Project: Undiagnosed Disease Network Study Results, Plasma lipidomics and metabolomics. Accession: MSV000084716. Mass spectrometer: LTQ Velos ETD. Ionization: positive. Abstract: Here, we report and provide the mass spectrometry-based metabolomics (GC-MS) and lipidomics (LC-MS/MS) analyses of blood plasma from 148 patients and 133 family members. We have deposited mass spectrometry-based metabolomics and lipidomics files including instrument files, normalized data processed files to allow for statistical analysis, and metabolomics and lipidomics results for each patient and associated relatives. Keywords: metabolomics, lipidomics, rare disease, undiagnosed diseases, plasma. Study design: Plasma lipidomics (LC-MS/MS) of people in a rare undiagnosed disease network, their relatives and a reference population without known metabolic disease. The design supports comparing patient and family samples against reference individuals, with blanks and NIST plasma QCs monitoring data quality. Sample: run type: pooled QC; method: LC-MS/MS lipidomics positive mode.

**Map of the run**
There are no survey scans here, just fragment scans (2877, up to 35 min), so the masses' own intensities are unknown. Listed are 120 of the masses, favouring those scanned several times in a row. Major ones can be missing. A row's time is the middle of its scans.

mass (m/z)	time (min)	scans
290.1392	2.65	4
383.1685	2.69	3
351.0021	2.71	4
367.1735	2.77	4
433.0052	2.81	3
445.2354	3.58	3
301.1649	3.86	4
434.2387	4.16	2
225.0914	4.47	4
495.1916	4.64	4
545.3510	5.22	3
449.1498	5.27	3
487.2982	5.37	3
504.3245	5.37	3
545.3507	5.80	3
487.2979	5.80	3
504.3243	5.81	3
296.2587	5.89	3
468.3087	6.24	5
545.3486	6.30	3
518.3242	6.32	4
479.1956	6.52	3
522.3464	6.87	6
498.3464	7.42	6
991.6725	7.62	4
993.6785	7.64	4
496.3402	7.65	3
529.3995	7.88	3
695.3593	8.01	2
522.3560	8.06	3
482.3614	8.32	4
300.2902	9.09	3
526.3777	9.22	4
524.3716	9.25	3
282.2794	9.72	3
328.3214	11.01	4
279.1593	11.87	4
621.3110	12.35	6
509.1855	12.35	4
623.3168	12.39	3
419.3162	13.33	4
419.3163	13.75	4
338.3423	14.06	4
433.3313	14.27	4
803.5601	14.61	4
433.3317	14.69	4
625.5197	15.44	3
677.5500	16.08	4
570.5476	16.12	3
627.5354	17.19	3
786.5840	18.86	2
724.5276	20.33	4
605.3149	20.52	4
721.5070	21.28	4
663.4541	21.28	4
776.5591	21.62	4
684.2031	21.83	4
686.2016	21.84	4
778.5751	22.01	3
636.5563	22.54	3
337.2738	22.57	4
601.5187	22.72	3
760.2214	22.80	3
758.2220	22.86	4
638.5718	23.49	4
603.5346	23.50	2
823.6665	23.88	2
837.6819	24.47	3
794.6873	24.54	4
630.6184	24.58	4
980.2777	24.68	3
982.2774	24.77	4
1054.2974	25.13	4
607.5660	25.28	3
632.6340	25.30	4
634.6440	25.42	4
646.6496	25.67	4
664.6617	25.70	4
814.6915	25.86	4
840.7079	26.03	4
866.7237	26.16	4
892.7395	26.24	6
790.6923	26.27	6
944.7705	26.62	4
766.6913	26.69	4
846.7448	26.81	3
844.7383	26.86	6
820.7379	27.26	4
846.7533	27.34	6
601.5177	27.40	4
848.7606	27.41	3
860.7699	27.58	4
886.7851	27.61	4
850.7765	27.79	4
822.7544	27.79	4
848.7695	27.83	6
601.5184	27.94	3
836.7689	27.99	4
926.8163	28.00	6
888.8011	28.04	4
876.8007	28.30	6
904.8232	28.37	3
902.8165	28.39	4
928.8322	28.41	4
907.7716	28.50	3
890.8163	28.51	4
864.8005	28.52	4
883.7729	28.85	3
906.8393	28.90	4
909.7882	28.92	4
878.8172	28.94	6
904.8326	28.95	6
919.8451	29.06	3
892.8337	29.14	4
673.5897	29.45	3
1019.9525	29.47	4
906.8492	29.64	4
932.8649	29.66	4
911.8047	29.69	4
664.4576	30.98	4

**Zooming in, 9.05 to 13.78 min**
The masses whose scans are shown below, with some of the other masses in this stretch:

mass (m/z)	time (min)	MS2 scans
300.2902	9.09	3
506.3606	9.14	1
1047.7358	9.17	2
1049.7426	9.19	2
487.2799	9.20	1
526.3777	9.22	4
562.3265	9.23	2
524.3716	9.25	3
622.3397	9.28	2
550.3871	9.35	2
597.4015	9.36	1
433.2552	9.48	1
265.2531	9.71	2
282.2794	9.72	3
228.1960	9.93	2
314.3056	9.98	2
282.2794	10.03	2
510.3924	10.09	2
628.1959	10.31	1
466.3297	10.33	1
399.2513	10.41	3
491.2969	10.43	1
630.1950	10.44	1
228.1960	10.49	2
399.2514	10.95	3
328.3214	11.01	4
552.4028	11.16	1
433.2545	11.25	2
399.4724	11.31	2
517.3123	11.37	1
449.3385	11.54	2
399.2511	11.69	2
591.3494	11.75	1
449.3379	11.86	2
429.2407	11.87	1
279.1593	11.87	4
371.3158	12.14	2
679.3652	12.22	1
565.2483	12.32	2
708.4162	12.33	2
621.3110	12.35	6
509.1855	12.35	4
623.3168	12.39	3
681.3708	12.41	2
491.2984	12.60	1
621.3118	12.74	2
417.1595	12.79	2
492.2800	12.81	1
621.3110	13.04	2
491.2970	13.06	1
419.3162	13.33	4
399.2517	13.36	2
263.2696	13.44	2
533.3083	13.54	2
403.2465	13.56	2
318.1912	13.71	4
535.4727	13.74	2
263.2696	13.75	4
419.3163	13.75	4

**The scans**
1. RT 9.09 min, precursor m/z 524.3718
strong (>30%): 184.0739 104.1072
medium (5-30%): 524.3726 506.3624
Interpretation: Lipid: LPC 18:0 (C26H54NO7P, [M+H]+). The spectrum gives chain length, not branching or attachment site.
Annotated peaks:
- 104.1072 C5H14NO+
- 184.0739 C5H15NO4P+
- 506.3624 C26H53NO6P+ (loss of H2O)
- 524.3726 C26H55NO7P+ precursor

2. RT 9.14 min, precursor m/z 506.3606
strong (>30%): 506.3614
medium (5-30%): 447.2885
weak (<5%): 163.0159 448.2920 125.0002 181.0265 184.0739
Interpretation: Lipid LPC O-18:2 (C26H52NO6P, [M+H]+), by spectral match.
Annotated peaks:
- 125.0002 C2H6O4P+
- 163.0159 C5H8O4P+
- 181.0265 C5H10O5P+
- 184.0739 C5H15NO4P+
- 447.2885 C23H44O6P+ (loss of C3H9N)
- 506.3614 C26H53NO6P+ precursor

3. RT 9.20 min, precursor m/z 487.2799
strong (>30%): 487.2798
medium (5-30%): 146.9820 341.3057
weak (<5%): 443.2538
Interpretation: Likely formula C23H45O7P ([M+Na]+, ion C23H45NaO7P+). (p = 0.90).
Annotated peaks:
- 146.9820 C2H5NaO4P+
- 341.3057 C21H41O3+ (loss of C2H4NaO4P)
- 443.2538 C21H41NaO6P+ (loss of C2H4O)
- 487.2798 C23H45NaO7P+ precursor
Structure candidates for C23H45O7P [M+Na]+, most likely first:
- CCCCCCCCCCCCCCCCCC(=O)OCC(O)COP1(=O)OCCO1 (in silico) (19%)
- something else (81%)

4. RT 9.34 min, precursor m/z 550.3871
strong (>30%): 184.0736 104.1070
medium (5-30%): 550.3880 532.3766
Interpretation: LPC 20:1, C28H56NO7P, [M+H]+; lysophosphatidylcholine by its class-specific fragments. Double-bond position and branching are not determined.
Annotated peaks:
- 104.1070 C5H14NO+
- 184.0736 C5H15NO4P+
- 532.3766 C28H55NO6P+ (loss of H2O)
- 550.3880 C28H57NO7P+ precursor

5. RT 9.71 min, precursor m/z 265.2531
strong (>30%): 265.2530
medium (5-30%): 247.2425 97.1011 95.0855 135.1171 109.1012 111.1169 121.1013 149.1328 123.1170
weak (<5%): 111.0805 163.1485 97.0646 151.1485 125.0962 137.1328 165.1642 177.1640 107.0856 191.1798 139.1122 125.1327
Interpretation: Ion formula C18H33O+; adduct and structure open. (p = 1.00).
Annotated peaks:
- 95.0855 C7H11+ (loss of C11H22O)
- 97.0646 C6H9O+ (loss of C12H24)
- 97.1011 C7H13+ (loss of C11H20O)
- 107.0856 C8H11+ (loss of C10H22O)
- 109.1012 C8H13+ (loss of C10H20O)
- 111.0805 C7H11O+ (loss of C11H22)
- 111.1169 C8H15+ (loss of C10H18O)
- 121.1013 C9H13+ (loss of C9H20O)
- 123.1170 C9H15+ (loss of C9H18O)
- 125.0962 C8H13O+ (loss of C10H20)
- 125.1327 C9H17+ (loss of C9H16O)
- 135.1171 C10H15+ (loss of C8H18O)
- 137.1328 C10H17+ (loss of C8H16O)
- 139.1122 C9H15O+ (loss of C9H18)
- 149.1328 C11H17+ (loss of C7H16O)
- 151.1485 C11H19+ (loss of C7H14O)
- 163.1485 C12H19+ (loss of C6H14O)
- 165.1642 C12H21+ (loss of C6H12O)
- 177.1640 C13H21+ (loss of C5H12O)
- 191.1798 C14H23+ (loss of C4H10O)
- 247.2425 C18H31+ (loss of H2O)
- 265.2530 C18H33O+ precursor

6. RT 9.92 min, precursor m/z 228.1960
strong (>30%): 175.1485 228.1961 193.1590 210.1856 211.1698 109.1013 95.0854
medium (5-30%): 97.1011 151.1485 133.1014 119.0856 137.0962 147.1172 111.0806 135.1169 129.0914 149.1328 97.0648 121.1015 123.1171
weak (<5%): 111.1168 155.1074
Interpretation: Ion formula C13H26NO2+; adduct and structure open. (p = 1.00). Class: Fatty Acyls.
Annotated peaks:
- 95.0854 C7H11+ (loss of C6H15NO2)
- 97.0648 C6H9O+ (loss of C7H17NO)
- 97.1011 C7H13+ (loss of C6H13NO2)
- 109.1013 C8H13+ (loss of C5H13NO2)
- 111.0806 C7H11O+ (loss of C6H15NO)
- 111.1168 C8H15+ (loss of C5H11NO2)
- 119.0856 C9H11+
- 121.1015 C9H13+
- 123.1171 C9H15+ (loss of C4H11NO2)
- 129.0914 C7H13O2+ (loss of C6H13N)
- 133.1014 C10H13+
- 135.1169 C10H15+
- 147.1172 C11H15+
- 149.1328 C11H17+
- 151.1485 C11H19+ (loss of C2H7NO2)
- 155.1074 C9H15O2+ (loss of C4H11N)
- 175.1485 C13H19+ (loss of 2 H2O + NH3)
- 193.1590 C13H21O+ (loss of H2O + NH3)
- 210.1856 C13H24NO+ (loss of H2O)
- 211.1698 C13H23O2+ (loss of NH3)
- 228.1961 C13H26NO2+ precursor

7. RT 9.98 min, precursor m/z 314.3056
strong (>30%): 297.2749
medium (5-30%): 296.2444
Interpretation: Ion formula C19H40NO2+; adduct and structure open. A better scan would help confirm this.

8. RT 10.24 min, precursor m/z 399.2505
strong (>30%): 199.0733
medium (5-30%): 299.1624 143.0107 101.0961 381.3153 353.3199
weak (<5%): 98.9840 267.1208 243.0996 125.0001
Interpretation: C18H39O7P, [M+H]+: Tri(butoxyethyl)phosphate or an isomer (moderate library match). CCCCOCCOP(=O)(OCCOCCCC)OCCOCCCC.
Annotated peaks:
- 98.9840 H4O4P+
- 101.0961 C6H13O+
- 125.0001 C2H6O4P+
- 143.0107 C2H8O5P+
- 199.0733 C6H16O5P+
- 243.0996 C8H20O6P+ (loss of C10H20O)
- 299.1624 C12H28O6P+ (loss of C6H12O)

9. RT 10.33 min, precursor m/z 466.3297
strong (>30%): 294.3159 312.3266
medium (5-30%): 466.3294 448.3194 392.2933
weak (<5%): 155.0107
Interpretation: Likely formula C23H48NO6P ([M+H]+, ion C23H49NO6P+). (p = 0.98). Class: Glycerophospholipids.
Annotated peaks:
- 155.0107 C3H8O5P+
- 294.3159 C20H40N+ (loss of C3H9O6P)
- 312.3266 C20H42NO+ (loss of C3H7O5P)
- 392.2933 C20H43NO4P+ (loss of C3H6O2)
- 448.3194 C23H47NO5P+ (loss of H2O)
- 466.3294 C23H49NO6P+ precursor

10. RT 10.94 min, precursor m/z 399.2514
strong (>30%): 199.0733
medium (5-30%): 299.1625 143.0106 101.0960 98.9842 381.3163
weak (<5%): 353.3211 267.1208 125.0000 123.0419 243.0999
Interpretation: Formula C18H39O7P, ion [M+H]+. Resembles Tri(butoxyethyl)phosphate (CCCCOCCOP(=O)(OCCOCCCC)OCCOCCCC) but not peak for peak; possibly an isomer.
Annotated peaks:
- 98.9842 H4O4P+
- 101.0960 C6H13O+
- 125.0000 C2H6O4P+
- 143.0106 C2H8O5P+
- 199.0733 C6H16O5P+
- 243.0999 C8H20O6P+ (loss of C10H20O)
- 299.1625 C12H28O6P+ (loss of C6H12O)

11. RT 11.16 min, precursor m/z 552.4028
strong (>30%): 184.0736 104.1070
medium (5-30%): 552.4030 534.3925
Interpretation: [M+H]+ of LPC 20:0, C28H58NO7P (rule-based lipid annotation).
Annotated peaks:
- 104.1070 C5H14NO+
- 184.0736 C5H15NO4P+
- 534.3925 C28H57NO6P+ (loss of H2O)
- 552.4030 C28H59NO7P+ precursor

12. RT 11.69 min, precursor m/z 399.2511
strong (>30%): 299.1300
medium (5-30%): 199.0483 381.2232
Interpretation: Ion formula C18H40O7P+; adduct and structure open. A better scan would help confirm this. Some main peaks are unassigned, so the spectrum may be mixed.

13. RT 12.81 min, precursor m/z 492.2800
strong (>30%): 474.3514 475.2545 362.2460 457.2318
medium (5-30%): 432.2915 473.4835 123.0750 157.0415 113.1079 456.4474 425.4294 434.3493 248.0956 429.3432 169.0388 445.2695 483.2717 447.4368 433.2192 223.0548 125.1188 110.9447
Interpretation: Neutral losses: NH3 to 475.2545. Low-mass fragments fit 113.1079 C6H13N2+.

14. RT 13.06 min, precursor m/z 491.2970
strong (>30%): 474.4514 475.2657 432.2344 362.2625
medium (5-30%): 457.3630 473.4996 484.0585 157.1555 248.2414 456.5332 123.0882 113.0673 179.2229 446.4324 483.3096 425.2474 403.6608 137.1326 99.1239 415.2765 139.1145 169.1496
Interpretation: Low-mass fragments fit 137.1326 C10H17+.

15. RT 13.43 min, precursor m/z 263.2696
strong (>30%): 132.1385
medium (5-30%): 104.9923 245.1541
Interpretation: Best ion formula, uncertain: C14H35N2O2+. (p = 0.74).
Annotated peaks:
- 132.1385 C7H18NO+ (loss of C7H17NO)

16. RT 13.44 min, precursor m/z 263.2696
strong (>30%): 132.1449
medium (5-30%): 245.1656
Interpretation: Best ion formula, uncertain: C14H35N2O2+. A better scan would help confirm this. Some main peaks are unassigned, so the spectrum may be mixed.

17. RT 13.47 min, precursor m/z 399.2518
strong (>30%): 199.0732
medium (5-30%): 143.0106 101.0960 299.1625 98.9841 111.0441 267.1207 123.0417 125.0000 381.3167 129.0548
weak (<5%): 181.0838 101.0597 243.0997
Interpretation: [M+H]+ of C18H39O7P, probably Tri(butoxyethyl)phosphate, CCCCOCCOP(=O)(OCCOCCCC)OCCOCCCC. (p = 0.89).
Annotated peaks:
- 98.9841 H4O4P+
- 101.0597 C5H9O2+
- 101.0960 C6H13O+ from *CCOCCCC
- 111.0441 C6H7O2+
- 125.0000 C2H6O4P+
- 129.0548 C6H9O3+
- 143.0106 C2H8O5P+
- 199.0732 C6H16O5P+
- 243.0997 C8H20O6P+ (loss of C10H20O)
- 299.1625 C12H28O6P+ from *OP(=O)(OCCOCCCC)OCCOCCCC
Structure candidates for C18H39O7P [M+H]+, most likely first:
- Tri(butoxyethyl)phosphate, CCCCOCCOP(=O)(OCCOCCCC)OCCOCCCC (89%)
- something else (11%)

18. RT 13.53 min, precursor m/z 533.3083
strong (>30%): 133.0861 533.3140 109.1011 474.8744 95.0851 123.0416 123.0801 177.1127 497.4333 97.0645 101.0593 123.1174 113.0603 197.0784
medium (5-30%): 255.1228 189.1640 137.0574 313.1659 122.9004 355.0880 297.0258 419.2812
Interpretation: Best ion formula, uncertain: C28H46NaO8+. (p = 0.54).
Annotated peaks:
- 95.0851 C7H11+
- 97.0645 C6H9O+
- 101.0593 C5H9O2+
- 109.1011 C8H13+
- 113.0603 C6H9O2+
- 123.0416 C5H8NaO2+
- 123.0801 C8H11O+
- 123.1174 C9H15+
- 137.0574 C6H10NaO2+
- 189.1640 C14H21+
- 197.0784 C8H14NaO4+
- 255.1228 C13H19O5+
- 313.1659 C16H25O6+
- 419.2812 C25H39O5+ (loss of C3H7NaO3)
- 533.3140 C28H46NaO8+ precursor

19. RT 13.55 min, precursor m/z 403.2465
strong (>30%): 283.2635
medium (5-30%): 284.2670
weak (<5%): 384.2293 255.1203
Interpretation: Candidate ion formulas, none certain: C24H35O5+ 0.68; C22H36NaO5+ 0.10. Top candidate: [M+H]+ of C24H34O5.

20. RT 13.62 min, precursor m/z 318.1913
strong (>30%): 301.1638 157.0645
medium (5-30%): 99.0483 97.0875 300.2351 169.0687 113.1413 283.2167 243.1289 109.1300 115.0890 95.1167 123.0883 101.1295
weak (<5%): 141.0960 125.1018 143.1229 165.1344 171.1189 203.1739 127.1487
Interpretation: Likely formula C15H24O6 ([M+NH4]+, ion C15H28NO6+). A better scan would help confirm this. (p = 0.87).
Annotated peaks:
- 127.1487 C9H19+ (loss of C6H9NO6)
- 157.0645 C11H9O+
- 301.1638 C15H25O6+ (loss of NH3)

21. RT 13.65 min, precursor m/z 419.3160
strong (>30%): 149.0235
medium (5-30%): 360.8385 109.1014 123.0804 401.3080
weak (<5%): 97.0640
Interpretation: Likely formula C26H42O4 ([M+H]+, ion C26H43O4+). (p = 0.84).
Annotated peaks:
- 97.0640 C6H9O+
- 109.1014 C8H13+
- 123.0804 C8H11O+
- 149.0235 C8H5O3+

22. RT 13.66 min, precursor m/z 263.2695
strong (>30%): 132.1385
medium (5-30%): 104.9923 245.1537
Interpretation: Best ion formula, uncertain: C14H35N2O2+. (p = 0.74).
Annotated peaks:
- 132.1385 C7H18NO+ (loss of C7H17NO)

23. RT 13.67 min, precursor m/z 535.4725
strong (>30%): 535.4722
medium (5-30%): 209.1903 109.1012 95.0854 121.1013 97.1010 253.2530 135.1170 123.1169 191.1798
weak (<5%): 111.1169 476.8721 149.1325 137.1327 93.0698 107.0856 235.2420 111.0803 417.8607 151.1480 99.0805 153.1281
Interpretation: Ion formula C34H63O4+; adduct and structure open. (p = 0.95).
Annotated peaks:
- 93.0698 C7H9+
- 95.0854 C7H11+
- 97.1010 C7H13+
- 99.0805 C6H11O+
- 107.0856 C8H11+
- 109.1012 C8H13+
- 111.0803 C7H11O+
- 111.1169 C8H15+
- 121.1013 C9H13+
- 123.1169 C9H15+
- 135.1170 C10H15+
- 137.1327 C10H17+
- 149.1325 C11H17+
- 151.1480 C11H19+
- 153.1281 C10H17O+
- 191.1798 C14H23+
- 209.1903 C14H25O+
- 235.2420 C17H31+
- 253.2530 C17H33O+
- 535.4722 C34H63O4+ precursor

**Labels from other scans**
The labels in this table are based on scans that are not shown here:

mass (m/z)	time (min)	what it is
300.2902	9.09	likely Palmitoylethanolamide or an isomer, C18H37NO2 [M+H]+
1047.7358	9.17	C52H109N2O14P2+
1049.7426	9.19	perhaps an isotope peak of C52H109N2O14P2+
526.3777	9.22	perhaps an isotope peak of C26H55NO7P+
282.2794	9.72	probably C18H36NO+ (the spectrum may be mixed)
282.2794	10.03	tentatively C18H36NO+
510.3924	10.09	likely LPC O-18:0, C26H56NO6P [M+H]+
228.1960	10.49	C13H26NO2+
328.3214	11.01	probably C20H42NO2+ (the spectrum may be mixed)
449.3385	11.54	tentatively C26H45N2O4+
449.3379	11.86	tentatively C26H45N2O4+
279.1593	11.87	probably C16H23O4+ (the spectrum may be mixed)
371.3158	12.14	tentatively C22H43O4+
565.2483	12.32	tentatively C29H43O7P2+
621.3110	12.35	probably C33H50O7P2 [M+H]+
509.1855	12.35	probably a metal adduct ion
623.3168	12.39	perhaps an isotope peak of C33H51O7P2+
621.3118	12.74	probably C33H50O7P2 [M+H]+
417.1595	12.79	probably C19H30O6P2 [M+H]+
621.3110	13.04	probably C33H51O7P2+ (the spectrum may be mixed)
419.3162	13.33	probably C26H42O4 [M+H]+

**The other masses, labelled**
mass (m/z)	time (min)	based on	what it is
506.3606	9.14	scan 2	putatively LPC O-18:2, C26H52NO6P [M+H]+
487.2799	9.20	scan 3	probably C23H45O7P [M+Na]+
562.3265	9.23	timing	probably [M+K]+ of the molecule that gives 524.3716 (LPC 18:0)
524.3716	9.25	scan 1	LPC 18:0, C26H54NO7P [M+H]+
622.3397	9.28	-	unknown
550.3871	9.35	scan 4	LPC 20:1, C28H56NO7P [M+H]+
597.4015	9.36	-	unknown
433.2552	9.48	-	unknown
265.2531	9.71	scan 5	C18H33O+
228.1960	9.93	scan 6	C13H26NO2+
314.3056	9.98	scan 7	probably C19H40NO2+
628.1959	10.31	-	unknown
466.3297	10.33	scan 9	probably C23H48NO6P [M+H]+
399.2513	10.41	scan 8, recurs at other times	tentatively Tri(butoxyethyl)phosphate or an isomer, C18H39O7P [M+H]+, usually a lab contaminant (perhaps background, or a peak's tail)
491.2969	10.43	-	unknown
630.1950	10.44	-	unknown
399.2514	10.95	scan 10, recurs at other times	tentatively Tri(butoxyethyl)phosphate or an isomer, C18H39O7P [M+H]+, usually a lab contaminant (perhaps background, or a peak's tail)
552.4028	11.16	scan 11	LPC 20:0, C28H58NO7P [M+H]+
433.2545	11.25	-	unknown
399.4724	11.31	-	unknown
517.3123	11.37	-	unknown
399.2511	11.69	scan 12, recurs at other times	probably C18H40O7P+ (the spectrum may be mixed) (perhaps background, or a peak's tail)
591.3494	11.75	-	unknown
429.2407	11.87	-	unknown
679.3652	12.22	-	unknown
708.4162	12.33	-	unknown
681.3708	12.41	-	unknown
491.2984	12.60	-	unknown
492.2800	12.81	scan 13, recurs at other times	unknown (perhaps background, or a peak's tail)
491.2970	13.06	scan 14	unknown
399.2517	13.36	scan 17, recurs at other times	likely Tri(butoxyethyl)phosphate, C18H39O7P [M+H]+, usually a lab contaminant (perhaps background, or a peak's tail)
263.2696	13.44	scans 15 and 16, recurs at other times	tentatively C14H35N2O2+ (perhaps background, or a peak's tail)
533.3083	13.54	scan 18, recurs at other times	tentatively C28H46NaO8+ (perhaps background, or a peak's tail)
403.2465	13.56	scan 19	unknown
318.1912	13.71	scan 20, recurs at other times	probably C15H24O6 [M+NH4]+ (perhaps background, or a peak's tail)
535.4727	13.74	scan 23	C34H63O4+
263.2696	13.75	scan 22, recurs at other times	tentatively C14H35N2O2+ (perhaps background, or a peak's tail)
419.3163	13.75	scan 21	probably C26H42O4 [M+H]+

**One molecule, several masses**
- At 9.25 min, 2 masses probably come from one molecule, LPC 18:0 (C26H54NO7P): 524.3716 [M+H]+ and 562.3265 [M+K]+.